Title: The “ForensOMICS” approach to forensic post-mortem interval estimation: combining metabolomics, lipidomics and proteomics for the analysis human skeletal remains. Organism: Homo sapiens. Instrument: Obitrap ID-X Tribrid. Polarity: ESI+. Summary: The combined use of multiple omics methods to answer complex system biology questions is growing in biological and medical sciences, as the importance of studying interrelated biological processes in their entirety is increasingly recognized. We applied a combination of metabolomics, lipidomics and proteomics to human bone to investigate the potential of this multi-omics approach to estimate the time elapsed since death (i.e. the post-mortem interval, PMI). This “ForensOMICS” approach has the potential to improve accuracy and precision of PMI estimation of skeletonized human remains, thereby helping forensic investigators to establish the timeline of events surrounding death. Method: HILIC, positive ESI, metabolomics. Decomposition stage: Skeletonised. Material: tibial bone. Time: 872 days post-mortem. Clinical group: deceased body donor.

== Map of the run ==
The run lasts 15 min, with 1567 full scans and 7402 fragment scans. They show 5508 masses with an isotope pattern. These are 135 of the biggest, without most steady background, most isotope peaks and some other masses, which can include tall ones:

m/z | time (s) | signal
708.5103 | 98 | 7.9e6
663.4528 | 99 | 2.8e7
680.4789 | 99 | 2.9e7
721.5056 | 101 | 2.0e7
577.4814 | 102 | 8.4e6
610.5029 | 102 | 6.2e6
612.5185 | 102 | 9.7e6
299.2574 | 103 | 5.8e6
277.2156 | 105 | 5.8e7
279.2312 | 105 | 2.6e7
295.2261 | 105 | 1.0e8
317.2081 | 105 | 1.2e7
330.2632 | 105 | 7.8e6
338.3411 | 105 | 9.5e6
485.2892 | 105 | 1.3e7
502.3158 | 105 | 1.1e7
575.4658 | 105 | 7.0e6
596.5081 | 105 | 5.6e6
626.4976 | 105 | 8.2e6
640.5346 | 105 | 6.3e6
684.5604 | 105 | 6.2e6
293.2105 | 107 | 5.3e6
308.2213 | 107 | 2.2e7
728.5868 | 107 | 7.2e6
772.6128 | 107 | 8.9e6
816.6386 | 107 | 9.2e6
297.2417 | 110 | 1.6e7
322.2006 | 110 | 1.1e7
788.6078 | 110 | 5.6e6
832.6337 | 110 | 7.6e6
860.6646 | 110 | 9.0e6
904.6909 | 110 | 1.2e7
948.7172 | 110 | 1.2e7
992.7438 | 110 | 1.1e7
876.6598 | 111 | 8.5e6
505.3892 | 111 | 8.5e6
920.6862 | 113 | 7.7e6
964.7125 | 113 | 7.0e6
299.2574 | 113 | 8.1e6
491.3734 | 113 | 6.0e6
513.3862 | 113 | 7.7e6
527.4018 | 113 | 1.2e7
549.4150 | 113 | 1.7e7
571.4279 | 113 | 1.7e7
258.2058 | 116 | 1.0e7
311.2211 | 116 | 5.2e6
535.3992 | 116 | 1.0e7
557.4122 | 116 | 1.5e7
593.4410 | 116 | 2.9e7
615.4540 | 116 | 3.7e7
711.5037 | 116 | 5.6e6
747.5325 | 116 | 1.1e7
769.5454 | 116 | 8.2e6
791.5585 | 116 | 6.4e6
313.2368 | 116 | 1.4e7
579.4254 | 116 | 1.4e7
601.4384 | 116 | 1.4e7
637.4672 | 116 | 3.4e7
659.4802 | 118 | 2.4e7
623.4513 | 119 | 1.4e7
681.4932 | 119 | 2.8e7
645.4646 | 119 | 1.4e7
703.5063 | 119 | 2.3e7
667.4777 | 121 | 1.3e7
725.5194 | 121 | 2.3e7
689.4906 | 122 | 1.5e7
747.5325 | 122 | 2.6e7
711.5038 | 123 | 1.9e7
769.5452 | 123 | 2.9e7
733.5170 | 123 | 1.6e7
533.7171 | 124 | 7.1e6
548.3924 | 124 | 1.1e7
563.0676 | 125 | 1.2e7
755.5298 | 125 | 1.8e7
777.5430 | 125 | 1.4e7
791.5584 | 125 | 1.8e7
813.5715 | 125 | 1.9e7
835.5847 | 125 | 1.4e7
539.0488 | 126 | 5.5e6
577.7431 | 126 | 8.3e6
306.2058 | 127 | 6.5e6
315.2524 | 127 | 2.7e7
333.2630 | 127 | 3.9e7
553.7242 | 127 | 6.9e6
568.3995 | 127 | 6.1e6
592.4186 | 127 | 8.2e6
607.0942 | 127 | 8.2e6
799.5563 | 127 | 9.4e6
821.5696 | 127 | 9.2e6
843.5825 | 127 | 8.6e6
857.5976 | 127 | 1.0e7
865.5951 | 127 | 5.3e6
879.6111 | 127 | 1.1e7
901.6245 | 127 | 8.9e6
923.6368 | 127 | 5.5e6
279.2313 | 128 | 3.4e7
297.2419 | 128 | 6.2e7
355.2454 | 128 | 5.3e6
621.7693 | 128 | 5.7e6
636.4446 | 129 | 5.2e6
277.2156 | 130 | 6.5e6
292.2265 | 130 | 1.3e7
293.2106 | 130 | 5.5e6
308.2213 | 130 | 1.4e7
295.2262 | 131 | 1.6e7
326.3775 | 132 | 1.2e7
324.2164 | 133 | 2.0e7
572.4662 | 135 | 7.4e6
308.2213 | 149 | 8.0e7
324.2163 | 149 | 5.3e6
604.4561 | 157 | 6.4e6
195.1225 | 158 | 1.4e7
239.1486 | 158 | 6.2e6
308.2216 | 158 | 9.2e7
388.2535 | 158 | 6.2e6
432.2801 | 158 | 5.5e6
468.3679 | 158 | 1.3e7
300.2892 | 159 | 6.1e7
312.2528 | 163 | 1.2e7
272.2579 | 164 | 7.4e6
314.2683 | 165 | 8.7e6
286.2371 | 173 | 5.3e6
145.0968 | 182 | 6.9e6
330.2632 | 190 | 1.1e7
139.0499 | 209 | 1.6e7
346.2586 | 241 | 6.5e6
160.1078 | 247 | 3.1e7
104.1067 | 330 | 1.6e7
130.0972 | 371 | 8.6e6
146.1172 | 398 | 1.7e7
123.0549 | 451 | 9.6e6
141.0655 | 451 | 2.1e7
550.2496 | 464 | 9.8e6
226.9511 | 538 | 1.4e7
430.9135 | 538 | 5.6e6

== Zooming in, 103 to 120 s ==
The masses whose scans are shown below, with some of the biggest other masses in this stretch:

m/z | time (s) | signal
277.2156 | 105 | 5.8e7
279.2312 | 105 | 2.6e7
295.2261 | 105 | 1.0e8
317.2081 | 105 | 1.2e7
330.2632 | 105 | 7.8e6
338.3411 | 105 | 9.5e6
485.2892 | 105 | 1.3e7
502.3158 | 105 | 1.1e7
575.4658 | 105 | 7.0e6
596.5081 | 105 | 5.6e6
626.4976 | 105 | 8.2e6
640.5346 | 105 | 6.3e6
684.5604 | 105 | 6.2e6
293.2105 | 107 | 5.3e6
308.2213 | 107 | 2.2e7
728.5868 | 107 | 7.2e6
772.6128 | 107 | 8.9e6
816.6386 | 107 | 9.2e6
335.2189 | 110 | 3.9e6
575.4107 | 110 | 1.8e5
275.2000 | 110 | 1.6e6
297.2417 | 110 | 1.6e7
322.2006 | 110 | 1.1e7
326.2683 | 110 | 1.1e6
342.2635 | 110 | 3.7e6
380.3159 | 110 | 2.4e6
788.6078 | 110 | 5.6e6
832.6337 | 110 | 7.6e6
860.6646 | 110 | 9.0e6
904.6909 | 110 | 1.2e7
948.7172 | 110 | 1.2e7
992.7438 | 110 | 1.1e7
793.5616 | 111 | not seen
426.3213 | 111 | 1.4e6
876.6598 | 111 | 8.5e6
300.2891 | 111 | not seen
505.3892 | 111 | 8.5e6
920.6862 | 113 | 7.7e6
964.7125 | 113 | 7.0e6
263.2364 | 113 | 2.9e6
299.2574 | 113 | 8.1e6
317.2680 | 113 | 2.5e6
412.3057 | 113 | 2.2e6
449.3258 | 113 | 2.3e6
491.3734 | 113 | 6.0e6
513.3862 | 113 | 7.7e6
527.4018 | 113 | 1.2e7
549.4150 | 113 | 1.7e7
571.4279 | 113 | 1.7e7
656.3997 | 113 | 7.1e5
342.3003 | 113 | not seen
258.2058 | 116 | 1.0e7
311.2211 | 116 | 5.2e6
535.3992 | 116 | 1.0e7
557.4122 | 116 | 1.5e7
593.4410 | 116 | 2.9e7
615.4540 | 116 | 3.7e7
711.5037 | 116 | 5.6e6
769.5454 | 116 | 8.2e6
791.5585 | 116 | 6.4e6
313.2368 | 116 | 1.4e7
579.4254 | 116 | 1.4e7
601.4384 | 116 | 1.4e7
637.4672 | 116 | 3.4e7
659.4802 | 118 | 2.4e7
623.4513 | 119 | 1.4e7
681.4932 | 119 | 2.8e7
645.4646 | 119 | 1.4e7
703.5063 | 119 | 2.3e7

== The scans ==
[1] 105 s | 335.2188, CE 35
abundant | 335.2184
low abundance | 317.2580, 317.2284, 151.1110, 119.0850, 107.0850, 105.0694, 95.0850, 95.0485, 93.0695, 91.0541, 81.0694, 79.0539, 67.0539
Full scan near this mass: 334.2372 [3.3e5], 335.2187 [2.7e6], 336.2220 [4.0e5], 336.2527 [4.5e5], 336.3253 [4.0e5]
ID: Ion formula C18H32NaO4+; adduct and structure open. Another ion of the same compound would help confirm this. Estimated probability 0.98.
Peak formulas, by exact mass: m/z 335.2184 C18H32NaO4+ (precursor); m/z 151.1110 C10H15O+ loss of C8H17NaO3; m/z 119.0850 C9H11+; m/z 107.0850 C8H11+; m/z 105.0694 C8H9+; m/z 95.0850 C7H11+; m/z 95.0485 C6H7O+; m/z 93.0695 C7H9+; m/z 91.0541 C7H7+; m/z 81.0694 C6H9+; m/z 79.0539 C6H7+; m/z 67.0539 C5H7+

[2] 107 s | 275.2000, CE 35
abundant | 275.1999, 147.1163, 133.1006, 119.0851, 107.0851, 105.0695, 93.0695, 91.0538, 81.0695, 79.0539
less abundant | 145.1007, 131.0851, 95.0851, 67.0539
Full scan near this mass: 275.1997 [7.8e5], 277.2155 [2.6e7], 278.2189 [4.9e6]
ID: Ion formula C18H27O2+; adduct and structure open. Estimated probability 1.00. Class: Fatty Acyls.
Peak formulas, by exact mass: m/z 275.1999 C18H27O2+ (precursor); m/z 147.1163 C11H15+ loss of C7H12O2; m/z 145.1007 C11H13+ loss of C7H14O2; m/z 133.1006 C10H13+ loss of C8H14O2; m/z 131.0851 C10H11+ loss of C8H16O2; m/z 119.0851 C9H11+ loss of C9H16O2; m/z 107.0851 C8H11+ loss of C10H16O2; m/z 105.0695 C8H9+ loss of C10H18O2; m/z 95.0851 C7H11+ loss of C11H16O2; m/z 93.0695 C7H9+ loss of C11H18O2; m/z 91.0538 C7H7+ loss of C11H20O2; m/z 81.0695 C6H9+ loss of C12H18O2; m/z 79.0539 C6H7+ loss of C12H20O2; m/z 67.0539 C5H7+

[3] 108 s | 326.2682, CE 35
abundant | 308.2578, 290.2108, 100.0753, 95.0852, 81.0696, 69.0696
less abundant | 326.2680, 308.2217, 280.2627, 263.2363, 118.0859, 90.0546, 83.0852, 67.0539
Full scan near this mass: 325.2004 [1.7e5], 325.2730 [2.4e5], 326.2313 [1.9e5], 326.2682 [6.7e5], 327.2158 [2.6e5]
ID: Ion formula C19H36NO3+; adduct and structure open. Estimated probability 0.99.
Peak formulas, by exact mass: m/z 326.2680 C19H36NO3+ (precursor); m/z 308.2578 C19H34NO2+ loss of H2O; m/z 280.2627 C18H34NO+ loss of CH2O2; m/z 263.2363 C18H31O+ loss of CH5NO2; m/z 118.0859 C5H12NO2+; m/z 100.0753 C5H10NO+; m/z 95.0852 C7H11+; m/z 90.0546 C3H8NO2+; m/z 83.0852 C6H11+; m/z 81.0696 C6H9+; m/z 69.0696 C5H9+; m/z 67.0539 C5H7+

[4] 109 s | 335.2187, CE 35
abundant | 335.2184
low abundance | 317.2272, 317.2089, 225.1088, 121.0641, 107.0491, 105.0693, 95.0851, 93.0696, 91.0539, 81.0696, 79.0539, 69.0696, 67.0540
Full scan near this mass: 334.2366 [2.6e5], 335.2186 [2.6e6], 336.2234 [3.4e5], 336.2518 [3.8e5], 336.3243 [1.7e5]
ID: Ion formula C18H32NaO4+; adduct and structure open. Another ion of the same compound would help confirm this. Estimated probability 0.98.
Peak formulas, by exact mass: m/z 335.2184 C18H32NaO4+ (precursor); m/z 225.1088 C10H18NaO4+ loss of C8H14; m/z 121.0641 C8H9O+; m/z 107.0491 C7H7O+; m/z 105.0693 C8H9+; m/z 95.0851 C7H11+; m/z 93.0696 C7H9+; m/z 91.0539 C7H7+; m/z 81.0696 C6H9+; m/z 79.0539 C6H7+; m/z 69.0696 C5H9+; m/z 67.0540 C5H7+

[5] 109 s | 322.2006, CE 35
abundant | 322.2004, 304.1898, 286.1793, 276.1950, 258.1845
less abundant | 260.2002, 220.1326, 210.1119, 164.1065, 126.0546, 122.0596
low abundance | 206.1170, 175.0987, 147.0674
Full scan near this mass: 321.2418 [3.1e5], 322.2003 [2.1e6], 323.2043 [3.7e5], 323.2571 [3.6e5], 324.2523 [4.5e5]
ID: Ion C18H28NO4+, likely [M+H]+ of C18H27NO4; structure open. Estimated probability 0.96.
Peak formulas, by exact mass: m/z 322.2004 C18H28NO4+ (precursor); m/z 304.1898 C18H26NO3+ loss of H2O; m/z 286.1793 C18H24NO2+ loss of 2 H2O; m/z 276.1950 C17H26NO2+ loss of CH2O2; m/z 260.2002 C17H26NO+ loss of CH2O3; m/z 258.1845 C17H24NO+ loss of CH2O2 + H2O; m/z 220.1326 C13H18NO2+ loss of C5H10O2; m/z 210.1119 C11H16NO3+ loss of C7H12O; m/z 206.1170 C12H16NO2+ loss of C6H12O2; m/z 164.1065 C10H14NO+ loss of C8H14O3; m/z 126.0546 C6H8NO2+ loss of C12H20O2; m/z 122.0596 C7H8NO+

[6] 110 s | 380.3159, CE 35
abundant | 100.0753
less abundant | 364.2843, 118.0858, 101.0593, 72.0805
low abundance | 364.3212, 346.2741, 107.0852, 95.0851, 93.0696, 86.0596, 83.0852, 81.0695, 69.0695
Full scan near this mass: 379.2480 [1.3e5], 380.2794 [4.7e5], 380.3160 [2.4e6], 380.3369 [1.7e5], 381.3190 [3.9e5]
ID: Tentatively the lipid FA 18:2 amide of valine (C23H41NO3, [M+H]+). Estimated probability 0.53.
Peak formulas, by exact mass: m/z 364.2843 C22H38NO3+ loss of CH4; m/z 118.0858 C5H12NO2+; m/z 101.0593 C5H9O2+; m/z 100.0753 C5H10NO+; m/z 72.0805 C4H10N+

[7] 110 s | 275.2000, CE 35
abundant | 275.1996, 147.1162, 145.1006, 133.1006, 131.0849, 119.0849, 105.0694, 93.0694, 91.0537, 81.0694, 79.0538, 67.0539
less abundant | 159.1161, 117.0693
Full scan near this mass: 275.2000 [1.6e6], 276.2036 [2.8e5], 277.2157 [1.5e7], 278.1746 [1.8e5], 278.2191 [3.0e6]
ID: Ion formula C18H27O2+; adduct and structure open. Estimated probability 1.00. Class: Fatty Acyls.
Peak formulas, by exact mass: m/z 275.1996 C18H27O2+ (precursor); m/z 159.1161 C12H15+ loss of C6H12O2; m/z 147.1162 C11H15+ loss of C7H12O2; m/z 145.1006 C11H13+ loss of C7H14O2; m/z 133.1006 C10H13+ loss of C8H14O2; m/z 131.0849 C10H11+ loss of C8H16O2; m/z 119.0849 C9H11+ loss of C9H16O2; m/z 117.0693 C9H9+ loss of C9H18O2; m/z 105.0694 C8H9+ loss of C10H18O2; m/z 93.0694 C7H9+ loss of C11H18O2; m/z 91.0537 C7H7+ loss of C11H20O2; m/z 81.0694 C6H9+ loss of C12H18O2; m/z 79.0538 C6H7+ loss of C12H20O2; m/z 67.0539 C5H7+

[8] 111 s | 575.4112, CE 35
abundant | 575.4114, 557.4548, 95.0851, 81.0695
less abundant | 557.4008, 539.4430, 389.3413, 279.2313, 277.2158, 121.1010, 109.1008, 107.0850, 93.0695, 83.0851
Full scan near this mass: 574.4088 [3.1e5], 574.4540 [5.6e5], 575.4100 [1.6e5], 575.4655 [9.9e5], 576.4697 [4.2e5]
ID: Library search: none. No formula scored well. The spectrum may be mixed.

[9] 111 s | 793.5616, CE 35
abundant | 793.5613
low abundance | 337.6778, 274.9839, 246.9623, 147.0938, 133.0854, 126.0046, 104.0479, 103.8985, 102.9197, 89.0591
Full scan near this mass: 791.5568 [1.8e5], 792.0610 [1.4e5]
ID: Best ion formula, uncertain: C40H82NaO13+. Another ion of the same compound would help confirm this.

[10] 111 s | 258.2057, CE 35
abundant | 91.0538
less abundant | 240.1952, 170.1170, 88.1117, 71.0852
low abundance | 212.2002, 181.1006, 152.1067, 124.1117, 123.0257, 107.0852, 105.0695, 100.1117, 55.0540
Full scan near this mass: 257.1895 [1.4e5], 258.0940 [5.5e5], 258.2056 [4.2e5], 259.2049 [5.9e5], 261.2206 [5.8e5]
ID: Ion C14H28NO3+, likely [M+H]+ of C14H27NO3; structure open. Estimated probability 0.94. Class: Fatty Acyls.
Candidates for C14H27NO3 [M+H]+, with the chance of each: 9-oxo-9-(pentylamino)nonanoic acid, CCCCCNC(=O)CCCCCCCC(=O)O (41%); CCC(C)CNC(=O)CCCCCCCC(=O)O (in silico) (8%); something else (51%)
Peak formulas, by exact mass: m/z 240.1952 C14H26NO2+ loss of H2O; m/z 170.1170 C9H16NO2+ loss of C5H12O; m/z 100.1117 C6H14N+ loss of C8H14O3; m/z 91.0538 C7H7+; m/z 88.1117 C5H14N+ loss of C9H14O3; m/z 71.0852 C5H11+ loss of C9H17NO3

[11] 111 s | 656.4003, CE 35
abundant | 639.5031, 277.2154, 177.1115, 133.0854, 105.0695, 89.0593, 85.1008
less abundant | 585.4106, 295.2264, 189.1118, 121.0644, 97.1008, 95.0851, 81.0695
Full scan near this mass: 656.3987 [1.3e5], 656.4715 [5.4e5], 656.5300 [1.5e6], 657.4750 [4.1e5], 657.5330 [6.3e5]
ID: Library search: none. No formula scored well. The spectrum may be mixed.

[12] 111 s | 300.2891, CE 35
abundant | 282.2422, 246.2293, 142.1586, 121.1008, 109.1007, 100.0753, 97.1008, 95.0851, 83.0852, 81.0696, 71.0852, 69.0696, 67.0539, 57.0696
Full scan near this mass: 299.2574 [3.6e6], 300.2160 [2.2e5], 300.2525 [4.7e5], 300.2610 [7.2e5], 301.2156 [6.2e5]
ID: Ion C18H38NO2+, likely [M+H]+ of C18H37NO2; structure open. Estimated probability 0.77.
Peak formulas, by exact mass: m/z 142.1586 C9H20N+ loss of C9H18O2; m/z 121.1008 C9H13+; m/z 109.1007 C8H13+; m/z 100.0753 C5H10NO+; m/z 97.1008 C7H13+; m/z 95.0851 C7H11+; m/z 83.0852 C6H11+; m/z 81.0696 C6H9+; m/z 71.0852 C5H11+; m/z 69.0696 C5H9+; m/z 67.0539 C5H7+; m/z 57.0696 C4H9+

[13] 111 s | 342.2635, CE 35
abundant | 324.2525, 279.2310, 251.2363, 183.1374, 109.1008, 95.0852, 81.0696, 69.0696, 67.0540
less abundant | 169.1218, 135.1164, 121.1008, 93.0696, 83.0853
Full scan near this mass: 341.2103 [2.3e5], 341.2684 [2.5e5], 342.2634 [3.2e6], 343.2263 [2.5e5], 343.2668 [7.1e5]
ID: Ion formula C19H36NO4+; adduct and structure open. Estimated probability 0.99.
Peak formulas, by exact mass: m/z 324.2525 C19H34NO3+ loss of H2O; m/z 279.2310 C18H31O2+ loss of CH5NO2; m/z 251.2363 C17H31O+ loss of C2H5NO3; m/z 183.1374 C11H19O2+ loss of C8H17NO2; m/z 169.1218 C10H17O2+ loss of C9H19NO2; m/z 135.1164 C10H15+; m/z 121.1008 C9H13+; m/z 109.1008 C8H13+; m/z 95.0852 C7H11+; m/z 93.0696 C7H9+; m/z 83.0853 C6H11+; m/z 81.0696 C6H9+; m/z 69.0696 C5H9+; m/z 67.0540 C5H7+

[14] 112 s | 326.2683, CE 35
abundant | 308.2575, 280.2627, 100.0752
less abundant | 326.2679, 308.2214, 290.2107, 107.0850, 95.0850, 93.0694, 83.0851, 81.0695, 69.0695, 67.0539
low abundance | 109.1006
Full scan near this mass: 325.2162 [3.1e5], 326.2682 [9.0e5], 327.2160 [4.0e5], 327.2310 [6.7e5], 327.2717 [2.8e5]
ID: Ion formula C19H36NO3+; adduct and structure open. Estimated probability 0.99.
Peak formulas, by exact mass: m/z 326.2679 C19H36NO3+ (precursor); m/z 308.2575 C19H34NO2+ loss of H2O; m/z 280.2627 C18H34NO+ loss of CH2O2; m/z 109.1006 C8H13+; m/z 107.0850 C8H11+; m/z 100.0752 C5H10NO+; m/z 95.0850 C7H11+; m/z 93.0694 C7H9+; m/z 83.0851 C6H11+; m/z 81.0695 C6H9+; m/z 69.0695 C5H9+; m/z 67.0539 C5H7+

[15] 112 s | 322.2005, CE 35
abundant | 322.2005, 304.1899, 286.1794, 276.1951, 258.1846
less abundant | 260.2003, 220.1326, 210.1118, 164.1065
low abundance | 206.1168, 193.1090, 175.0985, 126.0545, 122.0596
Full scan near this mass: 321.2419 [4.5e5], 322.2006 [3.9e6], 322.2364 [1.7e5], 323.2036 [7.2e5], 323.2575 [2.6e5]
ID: Ion C18H28NO4+, likely [M+H]+ of C18H27NO4; structure open. Estimated probability 0.96.
Peak formulas, by exact mass: m/z 322.2005 C18H28NO4+ (precursor); m/z 304.1899 C18H26NO3+ loss of H2O; m/z 286.1794 C18H24NO2+ loss of 2 H2O; m/z 276.1951 C17H26NO2+ loss of CH2O2; m/z 260.2003 C17H26NO+ loss of CH2O3; m/z 258.1846 C17H24NO+ loss of CH2O2 + H2O; m/z 220.1326 C13H18NO2+ loss of C5H10O2; m/z 210.1118 C11H16NO3+ loss of C7H12O; m/z 206.1168 C12H16NO2+ loss of C6H12O2; m/z 164.1065 C10H14NO+ loss of C8H14O3; m/z 126.0545 C6H8NO2+ loss of C12H20O2; m/z 122.0596 C7H8NO+

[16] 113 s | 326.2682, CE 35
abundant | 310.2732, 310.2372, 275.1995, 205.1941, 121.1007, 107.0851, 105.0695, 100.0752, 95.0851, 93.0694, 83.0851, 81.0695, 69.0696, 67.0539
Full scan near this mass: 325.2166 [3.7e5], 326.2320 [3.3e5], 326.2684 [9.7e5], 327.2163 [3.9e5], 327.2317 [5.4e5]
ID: Best ion formula, uncertain: C19H36NO3+. Estimated probability 0.71.
Peak formulas, by exact mass: m/z 310.2372 C18H32NO3+ loss of CH4; m/z 205.1941 C15H25+ loss of C4H11NO3; m/z 121.1007 C9H13+; m/z 107.0851 C8H11+; m/z 105.0695 C8H9+; m/z 100.0752 C5H10NO+; m/z 95.0851 C7H11+; m/z 93.0694 C7H9+; m/z 83.0851 C6H11+; m/z 81.0695 C6H9+; m/z 69.0696 C5H9+; m/z 67.0539 C5H7+

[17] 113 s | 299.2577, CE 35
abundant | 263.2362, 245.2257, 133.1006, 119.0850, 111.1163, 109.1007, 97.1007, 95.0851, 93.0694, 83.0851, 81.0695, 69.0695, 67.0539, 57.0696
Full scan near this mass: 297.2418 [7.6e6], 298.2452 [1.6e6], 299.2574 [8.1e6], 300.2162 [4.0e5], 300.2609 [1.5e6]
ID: Ion formula C18H35O3+; adduct and structure open. Estimated probability 1.00.
Peak formulas, by exact mass: m/z 263.2362 C18H31O+ loss of 2 H2O; m/z 245.2257 C18H29+ loss of 3 H2O; m/z 133.1006 C10H13+; m/z 119.0850 C9H11+; m/z 111.1163 C8H15+ loss of C10H20O3; m/z 109.1007 C8H13+ loss of C10H22O3; m/z 97.1007 C7H13+; m/z 95.0851 C7H11+; m/z 93.0694 C7H9+; m/z 83.0851 C6H11+; m/z 81.0695 C6H9+; m/z 69.0695 C5H9+; m/z 67.0539 C5H7+; m/z 57.0696 C4H9+

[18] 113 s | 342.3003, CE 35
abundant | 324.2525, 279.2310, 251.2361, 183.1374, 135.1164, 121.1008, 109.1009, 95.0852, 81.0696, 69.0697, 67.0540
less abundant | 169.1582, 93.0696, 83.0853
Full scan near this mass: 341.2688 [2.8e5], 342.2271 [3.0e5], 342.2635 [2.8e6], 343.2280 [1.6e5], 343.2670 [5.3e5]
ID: Ion formula C20H40NO3+; adduct and structure open. Estimated probability 0.93.
Peak formulas, by exact mass: m/z 279.2310 C18H31O2+; m/z 251.2361 C17H31O+ loss of C3H9NO2; m/z 183.1374 C11H19O2+ loss of C9H21NO; m/z 169.1582 C11H21O+ loss of C9H19NO2; m/z 135.1164 C10H15+; m/z 121.1008 C9H13+; m/z 109.1009 C8H13+; m/z 95.0852 C7H11+; m/z 93.0696 C7H9+; m/z 83.0853 C6H11+; m/z 81.0696 C6H9+; m/z 69.0697 C5H9+; m/z 67.0540 C5H7+

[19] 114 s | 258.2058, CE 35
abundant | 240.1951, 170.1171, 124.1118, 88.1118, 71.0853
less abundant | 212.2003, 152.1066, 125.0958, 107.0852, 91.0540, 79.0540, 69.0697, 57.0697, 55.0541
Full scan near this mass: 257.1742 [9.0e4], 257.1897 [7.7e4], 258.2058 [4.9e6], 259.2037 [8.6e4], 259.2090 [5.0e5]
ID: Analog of 3-hydroxynonanoyl amylamine (CCCCCCC(O)CC(=O)NCCCCC); mass difference +13.9793, +O -H2. 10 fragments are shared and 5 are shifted. Ion C14H28NO3+, neutral C14H27NO3. The scaffold is a hypothesis.
Peak formulas, by exact mass: m/z 240.1951 C14H26NO2+ loss of H2O; m/z 170.1171 C9H16NO2+ loss of C5H12O; m/z 88.1118 C5H14N+ loss of C9H14O3; m/z 71.0853 C5H11+ loss of C9H17NO3; m/z 69.0697 C5H9+ loss of C9H19NO3; m/z 57.0697 C4H9+; m/z 55.0541 C4H7+

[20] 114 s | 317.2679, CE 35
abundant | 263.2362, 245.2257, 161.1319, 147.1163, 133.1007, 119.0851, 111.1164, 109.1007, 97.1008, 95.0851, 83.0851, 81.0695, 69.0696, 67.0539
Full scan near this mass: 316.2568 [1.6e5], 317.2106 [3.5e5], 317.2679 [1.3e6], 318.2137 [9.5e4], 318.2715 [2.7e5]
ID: [M+H]+ of C18H36O4; probably 9,10-Dihydroxystearic acid, CCCCCCCCC(O)C(O)CCCCCCCC(=O)O or a near isomer. Estimated probability 0.83. Class: Fatty Acyls.
Peak formulas, by exact mass: m/z 263.2362 C18H31O+ loss of 3 H2O; m/z 245.2257 C18H29+; m/z 161.1319 C12H17+; m/z 147.1163 C11H15+; m/z 133.1007 C10H13+; m/z 119.0851 C9H11+; m/z 111.1164 C8H15+; m/z 109.1007 C8H13+; m/z 97.1008 C7H13+; m/z 95.0851 C7H11+; m/z 83.0851 C6H11+; m/z 81.0695 C6H9+; m/z 69.0696 C5H9+; m/z 67.0539 C5H7+

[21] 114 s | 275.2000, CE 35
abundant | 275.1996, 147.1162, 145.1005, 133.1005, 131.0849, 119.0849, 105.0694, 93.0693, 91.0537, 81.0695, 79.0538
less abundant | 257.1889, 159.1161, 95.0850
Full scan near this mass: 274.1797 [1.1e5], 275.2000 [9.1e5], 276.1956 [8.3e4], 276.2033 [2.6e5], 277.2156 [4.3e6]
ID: Ion formula C18H27O2+; adduct and structure open. Estimated probability 1.00. Class: Fatty Acyls.
Peak formulas, by exact mass: m/z 275.1996 C18H27O2+ (precursor); m/z 257.1889 C18H25O+ loss of H2O; m/z 159.1161 C12H15+ loss of C6H12O2; m/z 147.1162 C11H15+ loss of C7H12O2; m/z 145.1005 C11H13+ loss of C7H14O2; m/z 133.1005 C10H13+ loss of C8H14O2; m/z 131.0849 C10H11+ loss of C8H16O2; m/z 119.0849 C9H11+ loss of C9H16O2; m/z 105.0694 C8H9+ loss of C10H18O2; m/z 95.0850 C7H11+ loss of C11H16O2; m/z 93.0693 C7H9+ loss of C11H18O2; m/z 91.0537 C7H7+ loss of C11H20O2; m/z 81.0695 C6H9+ loss of C12H18O2; m/z 79.0538 C6H7+ loss of C12H20O2

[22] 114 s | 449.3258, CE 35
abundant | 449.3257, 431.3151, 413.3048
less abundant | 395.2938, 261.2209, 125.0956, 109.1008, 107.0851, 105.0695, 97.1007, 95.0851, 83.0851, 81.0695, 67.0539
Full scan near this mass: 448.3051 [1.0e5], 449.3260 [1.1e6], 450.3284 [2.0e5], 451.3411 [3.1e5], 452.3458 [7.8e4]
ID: Ion formula C27H45O5+; adduct and structure open. Estimated probability 0.92.
Peak formulas, by exact mass: m/z 449.3257 C27H45O5+ (precursor); m/z 431.3151 C27H43O4+ loss of H2O; m/z 413.3048 C27H41O3+ loss of 2 H2O; m/z 395.2938 C27H39O2+ loss of 3 H2O; m/z 261.2209 C18H29O+ loss of C9H16O4; m/z 125.0956 C8H13O+; m/z 109.1008 C8H13+; m/z 107.0851 C8H11+; m/z 105.0695 C8H9+; m/z 97.1007 C7H13+; m/z 95.0851 C7H11+; m/z 83.0851 C6H11+; m/z 81.0695 C6H9+; m/z 67.0539 C5H7+

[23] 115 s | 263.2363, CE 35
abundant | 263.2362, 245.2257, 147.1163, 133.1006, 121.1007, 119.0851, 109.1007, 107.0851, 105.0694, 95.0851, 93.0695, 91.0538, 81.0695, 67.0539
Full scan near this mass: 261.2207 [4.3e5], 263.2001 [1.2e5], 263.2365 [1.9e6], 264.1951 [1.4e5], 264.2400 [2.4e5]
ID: Comes out with scan 20, which has this ion among its fragments, so it may be a piece formed before the scan. Without that clue: Ion formula C18H31O+; adduct and structure open. Estimated probability 1.00. Class: Fatty Acyls.
Peak formulas, by exact mass: m/z 263.2362 C18H31O+ (precursor); m/z 245.2257 C18H29+ loss of H2O; m/z 147.1163 C11H15+ loss of C7H16O; m/z 133.1006 C10H13+ loss of C8H18O; m/z 121.1007 C9H13+ loss of C9H18O; m/z 119.0851 C9H11+ loss of C9H20O; m/z 109.1007 C8H13+ loss of C10H18O; m/z 107.0851 C8H11+ loss of C10H20O; m/z 105.0694 C8H9+ loss of C10H22O; m/z 95.0851 C7H11+ loss of C11H20O; m/z 93.0695 C7H9+ loss of C11H22O; m/z 91.0538 C7H7+ loss of C11H24O; m/z 81.0695 C6H9+ loss of C12H22O; m/z 67.0539 C5H7+ loss of C13H24O

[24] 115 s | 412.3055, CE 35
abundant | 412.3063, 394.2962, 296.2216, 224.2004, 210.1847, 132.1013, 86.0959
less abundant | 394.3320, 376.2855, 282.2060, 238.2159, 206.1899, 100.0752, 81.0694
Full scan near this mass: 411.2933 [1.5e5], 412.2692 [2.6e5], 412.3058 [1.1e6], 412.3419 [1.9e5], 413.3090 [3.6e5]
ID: Best ion formula, uncertain: C23H42NO5+. Estimated probability 0.86.
Peak formulas, by exact mass: m/z 412.3063 C23H42NO5+ (precursor); m/z 296.2216 C17H30NO3+ loss of C6H12O2; m/z 282.2060 C16H28NO3+ loss of C7H14O2; m/z 238.2159 C15H28NO+ loss of C8H14O4; m/z 224.2004 C14H26NO+ loss of C9H16O4; m/z 210.1847 C13H24NO+; m/z 206.1899 C14H24N+; m/z 132.1013 C6H14NO2+; m/z 100.0752 C5H10NO+; m/z 86.0959 C5H12N+; m/z 81.0694 C6H9+

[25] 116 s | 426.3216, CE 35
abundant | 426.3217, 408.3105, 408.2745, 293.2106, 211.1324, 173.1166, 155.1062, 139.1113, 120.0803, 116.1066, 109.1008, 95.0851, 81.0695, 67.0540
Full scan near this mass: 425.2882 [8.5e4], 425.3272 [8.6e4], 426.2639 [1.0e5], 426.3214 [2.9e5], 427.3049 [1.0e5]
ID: Level 4: C24H44NO5+.
Peak formulas, by exact mass: m/z 426.3217 C24H44NO5+ (precursor); m/z 408.3105 C24H42NO4+ loss of H2O; m/z 293.2106 C18H29O3+ loss of C6H15NO2; m/z 211.1324 C12H19O3+; m/z 173.1166 C9H17O3+; m/z 155.1062 C9H15O2+; m/z 139.1113 C9H15O+; m/z 120.0803 C8H10N+; m/z 116.1066 C6H14NO+; m/z 109.1008 C8H13+; m/z 95.0851 C7H11+; m/z 81.0695 C6H9+; m/z 67.0540 C5H7+

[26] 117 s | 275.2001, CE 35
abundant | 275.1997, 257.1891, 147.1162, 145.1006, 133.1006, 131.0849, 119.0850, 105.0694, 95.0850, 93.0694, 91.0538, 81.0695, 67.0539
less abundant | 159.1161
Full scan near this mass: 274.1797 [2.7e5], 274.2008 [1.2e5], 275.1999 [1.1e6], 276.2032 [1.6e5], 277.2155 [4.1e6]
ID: Ion formula C18H27O2+; adduct and structure open. Estimated probability 1.00. Class: Fatty Acyls.
Peak formulas, by exact mass: m/z 275.1997 C18H27O2+ (precursor); m/z 257.1891 C18H25O+ loss of H2O; m/z 159.1161 C12H15+ loss of C6H12O2; m/z 147.1162 C11H15+ loss of C7H12O2; m/z 145.1006 C11H13+ loss of C7H14O2; m/z 133.1006 C10H13+ loss of C8H14O2; m/z 131.0849 C10H11+ loss of C8H16O2; m/z 119.0850 C9H11+ loss of C9H16O2; m/z 105.0694 C8H9+ loss of C10H18O2; m/z 95.0850 C7H11+ loss of C11H16O2; m/z 93.0694 C7H9+ loss of C11H18O2; m/z 91.0538 C7H7+ loss of C11H20O2; m/z 81.0695 C6H9+ loss of C12H18O2; m/z 67.0539 C5H7+

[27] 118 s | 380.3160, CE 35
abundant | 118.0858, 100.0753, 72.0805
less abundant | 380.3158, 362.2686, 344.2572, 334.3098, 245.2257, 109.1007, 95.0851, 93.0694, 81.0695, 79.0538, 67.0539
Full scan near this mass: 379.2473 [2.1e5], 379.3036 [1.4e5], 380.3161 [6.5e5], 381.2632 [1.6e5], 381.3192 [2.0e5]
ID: Ion C23H42NO3+, likely [M+H]+ of C23H41NO3; structure open. Estimated probability 0.92. Class: Carboxylic acids and derivatives.
Peak formulas, by exact mass: m/z 380.3158 C23H42NO3+ (precursor); m/z 334.3098 C22H40NO+ loss of CH2O2; m/z 245.2257 C18H29+ loss of C5H13NO3; m/z 118.0858 C5H12NO2+; m/z 109.1007 C8H13+; m/z 100.0753 C5H10NO+; m/z 95.0851 C7H11+; m/z 93.0694 C7H9+; m/z 81.0695 C6H9+; m/z 79.0538 C6H7+; m/z 72.0805 C4H10N+; m/z 67.0539 C5H7+

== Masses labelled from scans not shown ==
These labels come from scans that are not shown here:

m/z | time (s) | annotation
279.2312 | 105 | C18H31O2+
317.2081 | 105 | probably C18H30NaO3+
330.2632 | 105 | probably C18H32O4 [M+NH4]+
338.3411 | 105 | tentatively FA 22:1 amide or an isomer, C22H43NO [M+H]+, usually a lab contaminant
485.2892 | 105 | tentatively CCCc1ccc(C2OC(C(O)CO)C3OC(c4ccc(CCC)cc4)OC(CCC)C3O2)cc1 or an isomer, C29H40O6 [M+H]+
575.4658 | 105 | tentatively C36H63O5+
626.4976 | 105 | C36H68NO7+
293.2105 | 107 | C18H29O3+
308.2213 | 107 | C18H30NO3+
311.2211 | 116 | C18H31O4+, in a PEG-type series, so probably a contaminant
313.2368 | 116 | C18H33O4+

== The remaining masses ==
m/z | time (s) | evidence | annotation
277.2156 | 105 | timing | probably [M+H-2H2O]+ of the molecule that gives 330.2632 (C18H32O4)
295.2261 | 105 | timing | probably [M+H-H2O]+ of the molecule that gives 330.2632 (C18H32O4)
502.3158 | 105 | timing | probably [M+NH4]+ of the molecule that gives 485.2892 (C29H40O6)
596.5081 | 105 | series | probably a PEG-type polymer or detergent, one of a series with steps of C2H4O
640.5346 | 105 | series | probably a PEG-type polymer or detergent, one of a series with steps of C2H4O
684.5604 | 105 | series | probably a PEG-type polymer or detergent, one of a series with steps of C2H4O
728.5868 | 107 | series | probably a PEG-type polymer or detergent, one of a series with steps of C2H4O
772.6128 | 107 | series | probably a PEG-type polymer or detergent, one of a series with steps of C2H4O
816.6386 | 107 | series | probably a PEG-type polymer or detergent, one of a series with steps of C2H4O
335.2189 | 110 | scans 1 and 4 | probably C18H32NaO4+
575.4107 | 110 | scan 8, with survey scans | probably an isotope peak of 574.4095
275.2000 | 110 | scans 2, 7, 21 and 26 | C18H27O2+
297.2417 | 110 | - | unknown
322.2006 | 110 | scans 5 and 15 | probably C18H27NO4 [M+H]+
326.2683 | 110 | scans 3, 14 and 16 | C19H36NO3+
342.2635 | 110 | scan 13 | C19H36NO4+
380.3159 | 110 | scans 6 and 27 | tentatively FA 18:2 amide of valine, C23H41NO3 [M+H]+
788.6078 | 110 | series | probably a PEG-type polymer or detergent, one of a series with steps of C2H4O
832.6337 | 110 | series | probably a PEG-type polymer or detergent, one of a series with steps of C2H4O
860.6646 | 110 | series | probably a PEG-type polymer or detergent, one of a series with steps of C2H4O
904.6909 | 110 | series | probably a PEG-type polymer or detergent, one of a series with steps of C2H4O
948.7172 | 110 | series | probably a PEG-type polymer or detergent, one of a series with steps of C2H4O
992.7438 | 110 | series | probably a PEG-type polymer or detergent, one of a series with steps of C2H4O
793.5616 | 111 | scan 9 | tentatively C40H82NaO13+ (not in the survey scan, so doubtful)
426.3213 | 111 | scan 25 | C24H44NO5+, in a PEG-type series, so probably a contaminant
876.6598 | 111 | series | probably a PEG-type polymer or detergent, one of a series with steps of C2H4O
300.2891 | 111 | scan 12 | probably C18H37NO2 [M+H]+ (not in the survey scan, so doubtful)
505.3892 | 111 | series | probably a PEG-type polymer or detergent, one of a series with steps of C2H4O
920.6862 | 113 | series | probably a PEG-type polymer or detergent, one of a series with steps of C2H4O
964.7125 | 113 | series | probably a PEG-type polymer or detergent, one of a series with steps of C2H4O
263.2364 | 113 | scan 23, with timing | C18H31O+, probably an in-source fragment of the molecule that gives 317.2680 (likely 9,10-Dihydroxystearic acid or an isomer)
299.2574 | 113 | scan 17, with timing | probably [M+H-H2O]+ of the molecule that gives 317.2680 (likely 9,10-Dihydroxystearic acid or an isomer)
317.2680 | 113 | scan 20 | likely 9,10-Dihydroxystearic acid or an isomer, C18H36O4 [M+H]+
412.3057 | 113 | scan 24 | tentatively C23H42NO5+
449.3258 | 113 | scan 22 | C27H45O5+
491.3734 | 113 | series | probably a PEG-type polymer or detergent, one of a series with steps of C2H4O
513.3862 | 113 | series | probably a PEG-type polymer or detergent, one of a series with steps of C2H4O
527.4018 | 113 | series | probably a PEG-type polymer or detergent, one of a series with steps of C2H4O
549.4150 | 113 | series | probably a PEG-type polymer or detergent, one of a series with steps of C2H4O
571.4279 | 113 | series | probably a PEG-type polymer or detergent, one of a series with steps of C2H4O
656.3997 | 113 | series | probably a PEG-type polymer or detergent, one of a series with steps of C2H4O
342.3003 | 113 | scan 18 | C20H40NO3+ (not in the survey scan, so doubtful)
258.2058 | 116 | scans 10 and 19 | probably C14H27NO3 [M+H]+
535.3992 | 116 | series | probably a PEG-type polymer or detergent, one of a series with steps of C2H4O
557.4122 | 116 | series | probably a PEG-type polymer or detergent, one of a series with steps of C2H4O
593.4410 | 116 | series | probably a PEG-type polymer or detergent, one of a series with steps of C2H4O
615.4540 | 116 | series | probably a PEG-type polymer or detergent, one of a series with steps of C2H4O
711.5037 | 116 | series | probably a PEG-type polymer or detergent, one of a series with steps of C2H4O
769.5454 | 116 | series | probably a PEG-type polymer or detergent, one of a series with steps of C2H4O
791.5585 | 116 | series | probably a PEG-type polymer or detergent, one of a series with steps of C2H4O
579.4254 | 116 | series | probably a PEG-type polymer or detergent, one of a series with steps of C2H4O
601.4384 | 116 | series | probably a PEG-type polymer or detergent, one of a series with steps of C2H4O
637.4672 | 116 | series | probably a PEG-type polymer or detergent, one of a series with steps of C2H4O
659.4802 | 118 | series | probably a PEG-type polymer or detergent, one of a series with steps of C2H4O
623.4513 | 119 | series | probably a PEG-type polymer or detergent, one of a series with steps of C2H4O
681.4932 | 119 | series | probably a PEG-type polymer or detergent, one of a series with steps of C2H4O
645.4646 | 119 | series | probably a PEG-type polymer or detergent, one of a series with steps of C2H4O
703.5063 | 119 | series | probably a PEG-type polymer or detergent, one of a series with steps of C2H4O

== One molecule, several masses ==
- At 105 s, 2 masses probably come from one molecule, tentatively CCCc1ccc(C2OC(C(O)CO)C3OC(c4ccc(CCC)cc4)OC(CCC)C3O2)cc1 or an isomer (C29H40O6): 485.2892 [M+H]+ and 502.3158 [M+NH4]+.
- At 105 s, 3 masses probably come from one molecule, C18H32O4: 330.2632 [M+NH4]+, 295.2261 [M+H-H2O]+ and 277.2156 [M+H-2H2O]+.
- At 113 s, 3 masses probably come from one molecule, likely 9,10-Dihydroxystearic acid or an isomer (C18H36O4): 317.2680 [M+H]+, 299.2574 [M+H-H2O]+ and 263.2364 fragment.